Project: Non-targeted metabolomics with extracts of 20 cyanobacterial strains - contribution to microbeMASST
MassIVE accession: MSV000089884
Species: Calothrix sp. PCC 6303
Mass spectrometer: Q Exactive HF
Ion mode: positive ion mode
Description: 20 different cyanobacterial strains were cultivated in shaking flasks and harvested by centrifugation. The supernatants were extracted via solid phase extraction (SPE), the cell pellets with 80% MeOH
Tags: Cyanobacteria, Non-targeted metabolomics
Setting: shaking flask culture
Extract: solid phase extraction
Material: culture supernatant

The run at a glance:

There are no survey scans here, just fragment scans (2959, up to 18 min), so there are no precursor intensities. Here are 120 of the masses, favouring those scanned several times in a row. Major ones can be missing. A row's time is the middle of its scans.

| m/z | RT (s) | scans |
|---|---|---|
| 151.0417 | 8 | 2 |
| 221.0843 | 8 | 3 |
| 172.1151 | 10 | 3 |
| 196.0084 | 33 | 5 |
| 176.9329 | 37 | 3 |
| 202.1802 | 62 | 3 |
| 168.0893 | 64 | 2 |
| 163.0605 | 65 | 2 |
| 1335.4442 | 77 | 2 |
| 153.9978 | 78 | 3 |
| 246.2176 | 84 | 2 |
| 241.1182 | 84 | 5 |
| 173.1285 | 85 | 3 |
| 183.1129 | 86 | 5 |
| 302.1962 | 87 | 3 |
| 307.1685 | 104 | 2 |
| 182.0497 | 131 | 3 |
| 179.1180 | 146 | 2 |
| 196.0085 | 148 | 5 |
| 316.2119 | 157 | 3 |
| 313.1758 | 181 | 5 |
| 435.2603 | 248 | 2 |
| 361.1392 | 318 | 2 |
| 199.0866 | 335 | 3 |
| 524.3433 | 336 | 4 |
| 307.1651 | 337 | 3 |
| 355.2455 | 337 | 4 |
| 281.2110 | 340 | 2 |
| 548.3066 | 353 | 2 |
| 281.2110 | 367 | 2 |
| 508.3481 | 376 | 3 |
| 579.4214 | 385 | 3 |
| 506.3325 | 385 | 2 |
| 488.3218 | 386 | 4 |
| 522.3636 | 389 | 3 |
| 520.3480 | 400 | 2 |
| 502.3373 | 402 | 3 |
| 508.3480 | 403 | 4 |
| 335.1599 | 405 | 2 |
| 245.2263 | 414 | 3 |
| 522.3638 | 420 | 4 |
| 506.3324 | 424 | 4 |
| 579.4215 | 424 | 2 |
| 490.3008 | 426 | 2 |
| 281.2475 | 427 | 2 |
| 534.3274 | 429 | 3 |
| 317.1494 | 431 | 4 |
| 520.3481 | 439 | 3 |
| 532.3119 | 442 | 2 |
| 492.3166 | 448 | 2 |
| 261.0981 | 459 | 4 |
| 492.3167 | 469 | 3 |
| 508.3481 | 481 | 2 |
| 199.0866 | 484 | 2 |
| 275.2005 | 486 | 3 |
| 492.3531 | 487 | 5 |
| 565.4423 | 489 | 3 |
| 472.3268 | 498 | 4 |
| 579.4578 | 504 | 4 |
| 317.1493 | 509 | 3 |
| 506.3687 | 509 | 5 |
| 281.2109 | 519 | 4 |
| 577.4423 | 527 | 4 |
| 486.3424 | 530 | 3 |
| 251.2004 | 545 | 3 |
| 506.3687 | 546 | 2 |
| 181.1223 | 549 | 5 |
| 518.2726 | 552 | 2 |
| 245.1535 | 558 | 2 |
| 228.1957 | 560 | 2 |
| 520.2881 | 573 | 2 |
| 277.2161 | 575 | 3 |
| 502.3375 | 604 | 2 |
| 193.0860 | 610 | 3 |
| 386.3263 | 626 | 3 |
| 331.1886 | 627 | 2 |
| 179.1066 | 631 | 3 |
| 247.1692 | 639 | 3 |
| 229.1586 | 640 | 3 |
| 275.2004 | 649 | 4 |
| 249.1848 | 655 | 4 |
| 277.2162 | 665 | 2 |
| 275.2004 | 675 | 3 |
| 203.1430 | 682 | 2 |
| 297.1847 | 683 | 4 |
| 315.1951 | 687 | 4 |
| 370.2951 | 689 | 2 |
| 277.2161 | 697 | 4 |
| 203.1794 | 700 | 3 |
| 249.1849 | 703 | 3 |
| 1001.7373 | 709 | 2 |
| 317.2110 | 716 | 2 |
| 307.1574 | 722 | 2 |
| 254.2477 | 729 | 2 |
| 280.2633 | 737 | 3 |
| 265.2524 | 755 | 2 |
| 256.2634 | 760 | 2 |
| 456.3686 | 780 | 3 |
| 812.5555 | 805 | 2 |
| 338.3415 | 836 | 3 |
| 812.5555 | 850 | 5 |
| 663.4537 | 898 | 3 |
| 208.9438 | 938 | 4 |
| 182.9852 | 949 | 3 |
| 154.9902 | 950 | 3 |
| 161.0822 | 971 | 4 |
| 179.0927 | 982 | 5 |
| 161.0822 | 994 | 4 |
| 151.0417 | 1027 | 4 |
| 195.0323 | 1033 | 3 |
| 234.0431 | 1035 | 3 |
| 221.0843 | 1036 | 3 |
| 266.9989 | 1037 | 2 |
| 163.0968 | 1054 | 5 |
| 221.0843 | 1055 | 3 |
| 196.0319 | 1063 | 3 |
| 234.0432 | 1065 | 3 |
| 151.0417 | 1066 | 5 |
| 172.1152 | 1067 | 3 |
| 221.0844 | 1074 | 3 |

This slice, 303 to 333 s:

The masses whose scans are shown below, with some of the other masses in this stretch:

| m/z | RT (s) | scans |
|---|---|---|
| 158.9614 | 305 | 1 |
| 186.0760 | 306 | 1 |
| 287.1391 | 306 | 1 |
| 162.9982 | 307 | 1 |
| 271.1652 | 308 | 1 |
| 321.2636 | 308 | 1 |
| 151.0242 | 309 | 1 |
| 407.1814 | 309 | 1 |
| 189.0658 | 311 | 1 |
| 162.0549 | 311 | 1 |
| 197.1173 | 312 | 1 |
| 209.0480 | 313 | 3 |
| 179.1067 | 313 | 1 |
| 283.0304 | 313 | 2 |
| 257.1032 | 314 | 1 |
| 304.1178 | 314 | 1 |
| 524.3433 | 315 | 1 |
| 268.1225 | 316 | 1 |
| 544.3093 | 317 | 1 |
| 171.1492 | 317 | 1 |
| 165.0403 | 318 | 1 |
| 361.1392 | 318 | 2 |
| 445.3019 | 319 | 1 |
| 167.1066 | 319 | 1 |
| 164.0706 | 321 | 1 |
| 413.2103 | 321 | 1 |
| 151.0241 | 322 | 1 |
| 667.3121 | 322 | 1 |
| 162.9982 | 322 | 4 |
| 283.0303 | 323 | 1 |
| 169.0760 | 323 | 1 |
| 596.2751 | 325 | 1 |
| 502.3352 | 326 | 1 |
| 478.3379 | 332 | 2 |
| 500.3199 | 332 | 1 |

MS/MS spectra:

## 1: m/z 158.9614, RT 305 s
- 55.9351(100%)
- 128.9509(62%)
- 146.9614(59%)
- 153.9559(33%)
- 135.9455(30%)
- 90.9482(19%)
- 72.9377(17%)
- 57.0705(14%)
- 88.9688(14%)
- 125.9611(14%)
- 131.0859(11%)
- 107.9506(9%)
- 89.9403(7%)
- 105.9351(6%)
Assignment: Reads as salt cluster ion. (p = 0.80)

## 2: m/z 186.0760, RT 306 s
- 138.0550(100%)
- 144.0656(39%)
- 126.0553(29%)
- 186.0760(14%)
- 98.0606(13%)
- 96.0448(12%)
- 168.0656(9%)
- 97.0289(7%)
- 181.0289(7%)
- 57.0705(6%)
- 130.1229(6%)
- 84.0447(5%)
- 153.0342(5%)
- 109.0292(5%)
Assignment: Peaks explained: 144.0656 C6H10NO3+, 138.0550 C7H8NO2+, 126.0553 C6H8NO2+. Composition C8H12NO4+; not identified further. (p = 1.00) Likely class: Organooxygen compounds.

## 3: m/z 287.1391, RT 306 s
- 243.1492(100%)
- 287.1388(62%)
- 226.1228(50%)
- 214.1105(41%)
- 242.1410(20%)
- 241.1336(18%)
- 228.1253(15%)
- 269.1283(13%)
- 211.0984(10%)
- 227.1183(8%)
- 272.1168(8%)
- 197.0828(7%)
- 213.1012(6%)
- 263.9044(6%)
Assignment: Assigned product ions: 243.1492 C15H19N2O+, 241.1336 C15H17N2O+, 226.1228 C15H16NO+. Likely formula C16H18N2O3 ([M+H]+, ion C16H19N2O3+). (p = 0.94)

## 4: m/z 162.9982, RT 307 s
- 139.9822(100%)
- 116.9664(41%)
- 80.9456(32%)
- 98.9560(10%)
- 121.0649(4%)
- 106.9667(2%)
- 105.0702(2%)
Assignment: Reads as inorganic or metal-containing ion. (p = 0.80)

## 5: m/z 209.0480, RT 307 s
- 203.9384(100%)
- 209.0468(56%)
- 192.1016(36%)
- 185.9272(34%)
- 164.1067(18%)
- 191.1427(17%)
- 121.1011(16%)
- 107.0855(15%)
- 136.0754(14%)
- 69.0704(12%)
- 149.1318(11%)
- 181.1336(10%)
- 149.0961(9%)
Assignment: Reads as inorganic or metal-containing ion. This scan alone may not settle the call. (p = 0.78)

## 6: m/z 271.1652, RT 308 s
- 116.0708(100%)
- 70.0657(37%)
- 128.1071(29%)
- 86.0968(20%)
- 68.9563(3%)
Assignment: Assigned ions: 128.1071 C7H14NO+, 116.0708 C5H10NO2+, 70.0657 C4H8N+. Likely formula C13H22N2O4 ([M+H]+, ion C13H23N2O4+). (p = 1.00). Likely class: Carboxylic acids and derivatives.
Ranked candidates for C13H22N2O4 [M+H]+: 10% CC(=O)NC(CC(C)C)C(=O)N1CCCC1C(=O)O; 7% CCC(C)C(NC(C)=O)C(=O)N1CCCC1C(=O)O (in silico); 83% none of these

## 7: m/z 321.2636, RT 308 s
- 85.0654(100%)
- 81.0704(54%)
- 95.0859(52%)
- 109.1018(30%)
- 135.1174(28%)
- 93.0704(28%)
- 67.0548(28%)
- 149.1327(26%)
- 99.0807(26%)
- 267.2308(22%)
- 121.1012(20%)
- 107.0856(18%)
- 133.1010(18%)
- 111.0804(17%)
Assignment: Peaks explained: 109.1018 C8H13+, 95.0859 C7H11+, 85.0654 C5H9O+, 81.0704 C6H9+. Likely formula C17H36O5 ([M+H]+, ion C17H37O5+). (p = 0.99) Likely class: Fatty Acyls.

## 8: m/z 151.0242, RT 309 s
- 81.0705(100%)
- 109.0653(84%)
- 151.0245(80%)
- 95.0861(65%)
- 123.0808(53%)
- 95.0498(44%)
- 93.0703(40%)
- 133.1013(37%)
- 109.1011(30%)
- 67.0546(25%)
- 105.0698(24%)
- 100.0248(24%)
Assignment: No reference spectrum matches. Formula: undetermined.

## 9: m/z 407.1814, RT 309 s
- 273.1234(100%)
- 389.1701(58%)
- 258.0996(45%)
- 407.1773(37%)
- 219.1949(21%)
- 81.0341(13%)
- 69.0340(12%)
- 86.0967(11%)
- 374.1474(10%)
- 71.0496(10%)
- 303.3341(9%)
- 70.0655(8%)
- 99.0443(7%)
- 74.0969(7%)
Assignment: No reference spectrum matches. Formula: undetermined. Low-mass fragments fit 86.0967 C5H12N+, 81.0341 C5H5O+, 71.0496 C4H7O+, 70.0655 C4H8N+, 69.0340 C4H5O+.

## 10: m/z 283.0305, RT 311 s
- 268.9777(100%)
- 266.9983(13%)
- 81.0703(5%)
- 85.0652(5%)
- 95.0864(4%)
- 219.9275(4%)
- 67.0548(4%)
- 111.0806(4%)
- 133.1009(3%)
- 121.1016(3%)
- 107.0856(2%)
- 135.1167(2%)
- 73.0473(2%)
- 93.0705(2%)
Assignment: Reads as inorganic or metal-containing ion. This scan alone may not settle the call. (p = 0.78)

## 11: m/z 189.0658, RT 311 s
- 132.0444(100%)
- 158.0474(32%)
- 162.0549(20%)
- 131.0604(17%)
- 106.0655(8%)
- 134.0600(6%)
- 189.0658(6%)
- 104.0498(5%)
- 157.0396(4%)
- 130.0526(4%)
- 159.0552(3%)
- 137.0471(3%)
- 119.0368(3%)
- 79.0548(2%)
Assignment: Peaks explained: 162.0549 C9H8NO2+, 134.0600 C8H8NO+, 132.0444 C8H6NO+, 131.0604 C8H7N2+, 106.0655 C7H8N+, 104.0498 C7H6N+. Composition C10H9N2O2+; not identified further. (p = 0.92)

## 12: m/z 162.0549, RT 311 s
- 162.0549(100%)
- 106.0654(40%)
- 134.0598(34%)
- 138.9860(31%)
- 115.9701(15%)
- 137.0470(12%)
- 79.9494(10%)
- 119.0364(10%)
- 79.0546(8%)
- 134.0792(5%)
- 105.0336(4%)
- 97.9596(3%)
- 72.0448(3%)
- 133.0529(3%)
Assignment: Assigned ions: 134.0598 C8H8NO+, 106.0654 C7H8N+, 105.0336 C7H5O+, 79.0546 C6H7+. Composition C9H8NO2+; not identified further. (p = 1.00)

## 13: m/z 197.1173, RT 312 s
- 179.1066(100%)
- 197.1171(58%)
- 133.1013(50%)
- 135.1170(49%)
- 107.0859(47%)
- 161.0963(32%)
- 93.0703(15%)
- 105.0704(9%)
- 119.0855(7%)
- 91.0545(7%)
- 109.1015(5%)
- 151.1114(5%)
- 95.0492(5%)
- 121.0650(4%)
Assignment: Losses: H2O (water) to 179.1066. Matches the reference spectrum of Loliolide. Formula C11H16O3, ion [M+H]+, structure CC1(C)CC(O)CC2(C)OC(=O)C=C12. (Organoheterocyclic compounds > Benzofurans)

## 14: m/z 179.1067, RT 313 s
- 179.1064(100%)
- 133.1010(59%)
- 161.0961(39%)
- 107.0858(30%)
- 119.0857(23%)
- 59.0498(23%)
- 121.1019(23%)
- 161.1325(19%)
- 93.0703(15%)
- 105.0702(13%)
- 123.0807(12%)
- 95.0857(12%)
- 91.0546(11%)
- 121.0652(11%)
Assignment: Elutes with scan 13, and the two masses fit one molecule, C11H16O3, as [M+H]+ there and [M+H-H2O]+ here. So this ion is probably C11H15O2+.

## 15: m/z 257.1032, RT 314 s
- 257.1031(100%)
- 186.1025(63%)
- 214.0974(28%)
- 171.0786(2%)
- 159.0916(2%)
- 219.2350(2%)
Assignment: [M+H]+ of C13H12N4O2, probably Lumiflavin, Cc1cc2nc3c(O)nc(=O)nc-3n(C)c2cc1C. (p = 0.82). Likely class: Pteridines and derivatives.
Ranked candidates for C13H12N4O2 [M+H]+: 82% Lumiflavin, Cc1cc2nc3c(O)nc(=O)nc-3n(C)c2cc1C; 18% none of these

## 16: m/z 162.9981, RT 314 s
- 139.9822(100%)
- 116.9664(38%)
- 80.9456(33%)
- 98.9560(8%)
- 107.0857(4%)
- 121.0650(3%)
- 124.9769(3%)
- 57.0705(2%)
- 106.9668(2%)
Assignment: Reads as inorganic or metal-containing ion. (p = 0.80)

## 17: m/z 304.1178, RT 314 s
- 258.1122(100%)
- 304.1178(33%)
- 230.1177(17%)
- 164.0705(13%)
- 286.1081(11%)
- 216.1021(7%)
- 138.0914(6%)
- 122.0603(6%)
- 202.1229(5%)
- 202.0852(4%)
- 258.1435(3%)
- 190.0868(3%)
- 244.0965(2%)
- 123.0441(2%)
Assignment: Fragment formulas: 286.1081 C16H16NO4+, 258.1122 C15H16NO3+, 230.1177 C14H16NO2+, 216.1021 C13H14NO2+, 164.0705 C9H10NO2+, 138.0914 C8H12NO+. Likely formula C16H17NO5 ([M+H]+, ion C16H18NO5+). (p = 0.71)

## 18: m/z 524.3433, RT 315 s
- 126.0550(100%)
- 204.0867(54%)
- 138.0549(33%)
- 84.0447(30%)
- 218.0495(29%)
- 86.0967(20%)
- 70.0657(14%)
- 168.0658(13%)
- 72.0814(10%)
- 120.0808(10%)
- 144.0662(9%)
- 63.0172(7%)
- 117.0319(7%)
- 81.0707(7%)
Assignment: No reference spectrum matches. Formula: undetermined. Low-mass fragments fit 138.0549 C7H8NO2+, 126.0550 C6H8NO2+, 86.0967 C5H12N+, 84.0447 C4H6NO+, 70.0657 C4H8N+.

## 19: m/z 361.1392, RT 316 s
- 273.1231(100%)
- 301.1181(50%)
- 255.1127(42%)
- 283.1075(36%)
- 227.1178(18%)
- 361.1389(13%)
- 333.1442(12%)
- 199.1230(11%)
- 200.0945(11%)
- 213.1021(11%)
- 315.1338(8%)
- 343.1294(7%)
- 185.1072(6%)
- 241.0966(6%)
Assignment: Fragment formulas: 301.1181 C16H17N2O4+, 283.1075 C16H15N2O3+, 273.1231 C15H17N2O3+, 255.1127 C15H15N2O2+. Likely formula C18H20N2O6 ([M+H]+, ion C18H21N2O6+). (p = 0.97).
Ranked candidates for C18H20N2O6 [M+H]+: 9% CC1=C(CCC(=O)O)C(=Cc2[nH]c(C=O)c(C)c2CCC(=O)O)NC1=O (in silico); 3% Cc1c(-c2[nH]c(C=O)c(CCC(=O)O)c2C)[nH]c(C=O)c1CCC(=O)O (in silico); 3% Cc1c(C=O)[nH]c(-c2[nH]c(C=O)c(C)c2CCC(=O)O)c1CCC(=O)O (in silico); 85% none of these

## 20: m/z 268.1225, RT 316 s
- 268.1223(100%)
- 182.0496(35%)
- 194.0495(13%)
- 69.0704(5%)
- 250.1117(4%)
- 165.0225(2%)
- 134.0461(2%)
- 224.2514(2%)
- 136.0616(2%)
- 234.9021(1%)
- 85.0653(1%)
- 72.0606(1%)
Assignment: Likely formula C11H17N5OS ([M+H]+, ion C11H18N5OS+). (p = 0.98)

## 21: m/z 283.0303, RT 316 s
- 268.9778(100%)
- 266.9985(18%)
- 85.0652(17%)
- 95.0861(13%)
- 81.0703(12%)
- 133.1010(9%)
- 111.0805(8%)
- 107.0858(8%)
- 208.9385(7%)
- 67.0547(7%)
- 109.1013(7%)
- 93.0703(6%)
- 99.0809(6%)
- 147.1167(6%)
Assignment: Reads as inorganic or metal-containing ion. This scan alone may not settle the call. (p = 0.78)

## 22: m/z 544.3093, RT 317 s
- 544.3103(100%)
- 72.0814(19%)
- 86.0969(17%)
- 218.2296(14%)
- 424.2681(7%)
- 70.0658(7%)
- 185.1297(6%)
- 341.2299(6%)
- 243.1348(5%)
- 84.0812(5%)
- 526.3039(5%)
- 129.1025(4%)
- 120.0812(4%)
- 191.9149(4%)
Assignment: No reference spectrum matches. Formula: undetermined. Mass differences fit C8H13NO5 to 341.2299. Low-mass fragments fit 129.1025 C6H13N2O+, 120.0812 C8H10N+, 86.0969 C5H12N+, 84.0812 C5H10N+.

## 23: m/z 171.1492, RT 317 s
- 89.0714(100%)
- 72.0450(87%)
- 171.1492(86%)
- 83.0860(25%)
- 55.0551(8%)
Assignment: Assigned ions: 89.0714 C3H9N2O+, 83.0860 C6H11+, 72.0450 C3H6NO+. Likely formula C9H18N2O ([M+H]+, ion C9H19N2O+). (p = 0.91).
Ranked candidates for C9H18N2O [M+H]+: 28% 3-Cyclohexyl-1,1-dimethylurea, CN(C)C(=O)NC1CCCCC1; 72% none of these

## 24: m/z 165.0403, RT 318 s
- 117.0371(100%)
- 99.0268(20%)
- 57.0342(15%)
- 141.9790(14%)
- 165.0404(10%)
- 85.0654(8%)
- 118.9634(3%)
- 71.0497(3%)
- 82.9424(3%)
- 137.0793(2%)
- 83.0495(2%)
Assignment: Peaks explained: 117.0371 C5H9OS+, 99.0268 C5H7S+, 85.0654 C5H9O+, 57.0342 C3H5O+. Likely formula C6H12OS2 ([M+H]+, ion C6H13OS2+). (p = 0.70)

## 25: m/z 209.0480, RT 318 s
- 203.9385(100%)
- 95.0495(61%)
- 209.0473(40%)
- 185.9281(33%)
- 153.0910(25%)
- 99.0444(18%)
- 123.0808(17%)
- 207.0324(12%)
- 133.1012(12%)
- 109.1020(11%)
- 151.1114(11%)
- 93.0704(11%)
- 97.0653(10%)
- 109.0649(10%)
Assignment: Reads as inorganic or metal-containing ion. This scan alone may not settle the call. (p = 0.78)

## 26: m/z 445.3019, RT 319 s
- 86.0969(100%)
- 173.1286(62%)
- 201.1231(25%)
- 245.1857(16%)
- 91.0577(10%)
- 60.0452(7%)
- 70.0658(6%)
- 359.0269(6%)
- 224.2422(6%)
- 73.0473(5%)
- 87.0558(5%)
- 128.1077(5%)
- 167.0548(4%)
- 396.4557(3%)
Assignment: Likely formula C21H40N4O6 ([M+H]+, ion C21H41N4O6+). (p = 0.97)

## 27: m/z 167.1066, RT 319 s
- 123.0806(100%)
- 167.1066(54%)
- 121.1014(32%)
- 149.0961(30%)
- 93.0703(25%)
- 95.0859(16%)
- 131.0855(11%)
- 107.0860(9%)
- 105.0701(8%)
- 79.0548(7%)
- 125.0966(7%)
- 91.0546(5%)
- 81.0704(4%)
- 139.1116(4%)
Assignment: Fragment formulas: 149.0961 C10H13O+, 123.0806 C8H11O+, 121.1014 C9H13+, 93.0703 C7H9+. Composition C10H15O2+; not identified further. (p = 0.99)

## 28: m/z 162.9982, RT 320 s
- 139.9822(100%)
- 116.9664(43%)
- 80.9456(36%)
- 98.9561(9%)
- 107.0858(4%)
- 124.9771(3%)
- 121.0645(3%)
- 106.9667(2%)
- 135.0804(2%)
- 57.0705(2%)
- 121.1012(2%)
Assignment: Reads as inorganic or metal-containing ion. (p = 0.80)

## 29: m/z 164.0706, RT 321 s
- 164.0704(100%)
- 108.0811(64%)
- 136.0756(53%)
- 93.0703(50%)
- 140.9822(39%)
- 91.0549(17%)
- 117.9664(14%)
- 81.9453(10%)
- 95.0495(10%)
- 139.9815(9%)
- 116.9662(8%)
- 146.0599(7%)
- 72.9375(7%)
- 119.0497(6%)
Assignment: Assigned product ions: 136.0756 C8H10NO+, 108.0811 C7H10N+, 93.0703 C7H9+. Composition C9H10NO2+; not identified further. (p = 1.00)

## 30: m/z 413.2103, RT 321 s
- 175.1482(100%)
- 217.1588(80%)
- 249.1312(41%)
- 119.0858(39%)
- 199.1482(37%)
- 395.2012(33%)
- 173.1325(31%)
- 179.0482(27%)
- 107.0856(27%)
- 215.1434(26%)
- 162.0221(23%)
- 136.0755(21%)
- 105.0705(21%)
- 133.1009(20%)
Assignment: Peaks explained: 249.1312 C15H21OS+, 217.1588 C15H21O+, 175.1482 C13H19+, 119.0858 C9H11+. Tentative composition C20H33N2O5S+. (p = 0.53).
Ranked candidates for C20H29NO5S [M+NH4]+: 16% latrunculin B, CC1=CC(=O)OC2CC(CCC(C)C=CCC1)OC(O)(C1CSC(=O)N1)C2; 84% none of these

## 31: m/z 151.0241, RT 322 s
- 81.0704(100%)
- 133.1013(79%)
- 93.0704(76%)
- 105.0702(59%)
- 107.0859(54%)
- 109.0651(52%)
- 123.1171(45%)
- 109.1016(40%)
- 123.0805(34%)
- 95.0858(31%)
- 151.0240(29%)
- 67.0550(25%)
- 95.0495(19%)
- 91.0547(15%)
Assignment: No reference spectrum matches. Formula: undetermined.

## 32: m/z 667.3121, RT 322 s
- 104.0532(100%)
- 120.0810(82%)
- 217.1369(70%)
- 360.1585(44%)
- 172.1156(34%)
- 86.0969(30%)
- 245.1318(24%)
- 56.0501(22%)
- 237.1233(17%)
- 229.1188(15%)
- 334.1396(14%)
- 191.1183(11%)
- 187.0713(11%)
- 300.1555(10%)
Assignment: Assigned product ions: 245.1318 C11H21N2O2S+, 217.1369 C10H21N2OS+, 172.1156 C9H18NS+, 120.0810 C8H10N+, 104.0532 C4H10NS+, 86.0969 C5H12N+. Likely formula C30H46N6O9S ([M+H]+, ion C30H47N6O9S+). (p = 1.00) Likely class: Polypeptides.

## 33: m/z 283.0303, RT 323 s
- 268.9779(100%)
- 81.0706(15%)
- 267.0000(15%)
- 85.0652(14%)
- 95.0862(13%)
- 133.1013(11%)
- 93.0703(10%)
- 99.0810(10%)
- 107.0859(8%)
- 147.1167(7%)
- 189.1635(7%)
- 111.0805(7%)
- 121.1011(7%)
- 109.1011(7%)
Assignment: Reads as inorganic or metal-containing ion. This scan alone may not settle the call. (p = 0.78)

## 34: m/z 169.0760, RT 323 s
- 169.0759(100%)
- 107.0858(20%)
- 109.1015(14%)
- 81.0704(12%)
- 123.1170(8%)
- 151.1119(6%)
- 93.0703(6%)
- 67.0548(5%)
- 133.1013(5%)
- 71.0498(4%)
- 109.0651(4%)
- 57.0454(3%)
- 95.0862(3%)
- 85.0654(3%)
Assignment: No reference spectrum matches. Formula: undetermined. Low-mass fragments fit 133.1013 C10H13+, 93.0703 C7H9+.

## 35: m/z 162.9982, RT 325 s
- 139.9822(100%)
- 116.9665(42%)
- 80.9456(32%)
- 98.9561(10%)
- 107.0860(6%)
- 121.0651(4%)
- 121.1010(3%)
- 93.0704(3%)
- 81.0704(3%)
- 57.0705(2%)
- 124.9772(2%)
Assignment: Reads as inorganic or metal-containing ion. (p = 0.80)

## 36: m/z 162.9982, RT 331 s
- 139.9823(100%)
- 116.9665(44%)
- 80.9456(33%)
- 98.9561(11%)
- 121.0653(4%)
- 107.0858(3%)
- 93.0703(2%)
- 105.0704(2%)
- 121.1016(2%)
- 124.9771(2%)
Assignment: Reads as inorganic or metal-containing ion. (p = 0.80)

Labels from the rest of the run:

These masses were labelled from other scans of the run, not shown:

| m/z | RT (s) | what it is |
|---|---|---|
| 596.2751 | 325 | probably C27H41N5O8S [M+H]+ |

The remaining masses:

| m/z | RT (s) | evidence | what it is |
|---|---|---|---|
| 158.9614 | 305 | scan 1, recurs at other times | probably a salt cluster ion (perhaps background, or a peak's tail) |
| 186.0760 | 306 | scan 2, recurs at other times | C8H12NO4+ (perhaps background, or a peak's tail) |
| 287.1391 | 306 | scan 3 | probably C16H18N2O3 [M+H]+ |
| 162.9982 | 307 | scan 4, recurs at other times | probably an inorganic or metal-containing ion (perhaps background, or a peak's tail) |
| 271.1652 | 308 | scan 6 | probably C13H22N2O4 [M+H]+ |
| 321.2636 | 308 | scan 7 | probably C17H36O5 [M+H]+ |
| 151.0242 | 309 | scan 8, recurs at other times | no label (perhaps background, or a peak's tail) |
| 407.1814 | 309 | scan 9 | no label |
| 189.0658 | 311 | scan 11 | C10H9N2O2+ |
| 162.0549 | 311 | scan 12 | C9H8NO2+ |
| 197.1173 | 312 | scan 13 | putatively Loliolide, C11H16O3 [M+H]+ |
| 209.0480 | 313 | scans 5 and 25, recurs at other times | probably an inorganic or metal-containing ion (perhaps background, or a peak's tail) |
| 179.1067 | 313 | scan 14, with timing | probably [M+H-H2O]+ of the molecule that gives 197.1173 (putatively Loliolide) |
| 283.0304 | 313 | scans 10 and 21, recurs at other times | probably an inorganic or metal-containing ion (perhaps background, or a peak's tail) |
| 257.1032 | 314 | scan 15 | likely Lumiflavin, C13H12N4O2 [M+H]+ |
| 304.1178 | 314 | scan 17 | probably C16H17NO5 [M+H]+ |
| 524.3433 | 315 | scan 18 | no label |
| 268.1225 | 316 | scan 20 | probably C11H17N5OS [M+H]+ |
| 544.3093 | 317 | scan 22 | no label |
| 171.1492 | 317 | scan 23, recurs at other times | probably C9H18N2O [M+H]+ (perhaps background, or a peak's tail) |
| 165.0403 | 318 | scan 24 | probably C6H12OS2 [M+H]+ |
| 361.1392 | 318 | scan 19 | probably C18H20N2O6 [M+H]+ |
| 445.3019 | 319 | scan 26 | probably C21H40N4O6 [M+H]+ |
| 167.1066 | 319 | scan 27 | C10H15O2+ |
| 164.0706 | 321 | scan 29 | C9H10NO2+ |
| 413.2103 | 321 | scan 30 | tentatively C20H33N2O5S+ |
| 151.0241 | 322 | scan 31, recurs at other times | no label (perhaps background, or a peak's tail) |
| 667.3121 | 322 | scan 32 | probably C30H46N6O9S [M+H]+ |
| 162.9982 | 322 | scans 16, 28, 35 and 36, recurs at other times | probably an inorganic or metal-containing ion (perhaps background, or a peak's tail) |
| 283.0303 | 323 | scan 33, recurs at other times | probably an inorganic or metal-containing ion (perhaps background, or a peak's tail) |
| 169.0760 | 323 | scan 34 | no label |
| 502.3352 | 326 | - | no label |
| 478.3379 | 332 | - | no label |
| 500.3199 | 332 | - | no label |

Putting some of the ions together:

- At 312 s, 2 masses probably come from one molecule, putatively Loliolide (C11H16O3): 197.1173 [M+H]+ and 179.1067 [M+H-H2O]+.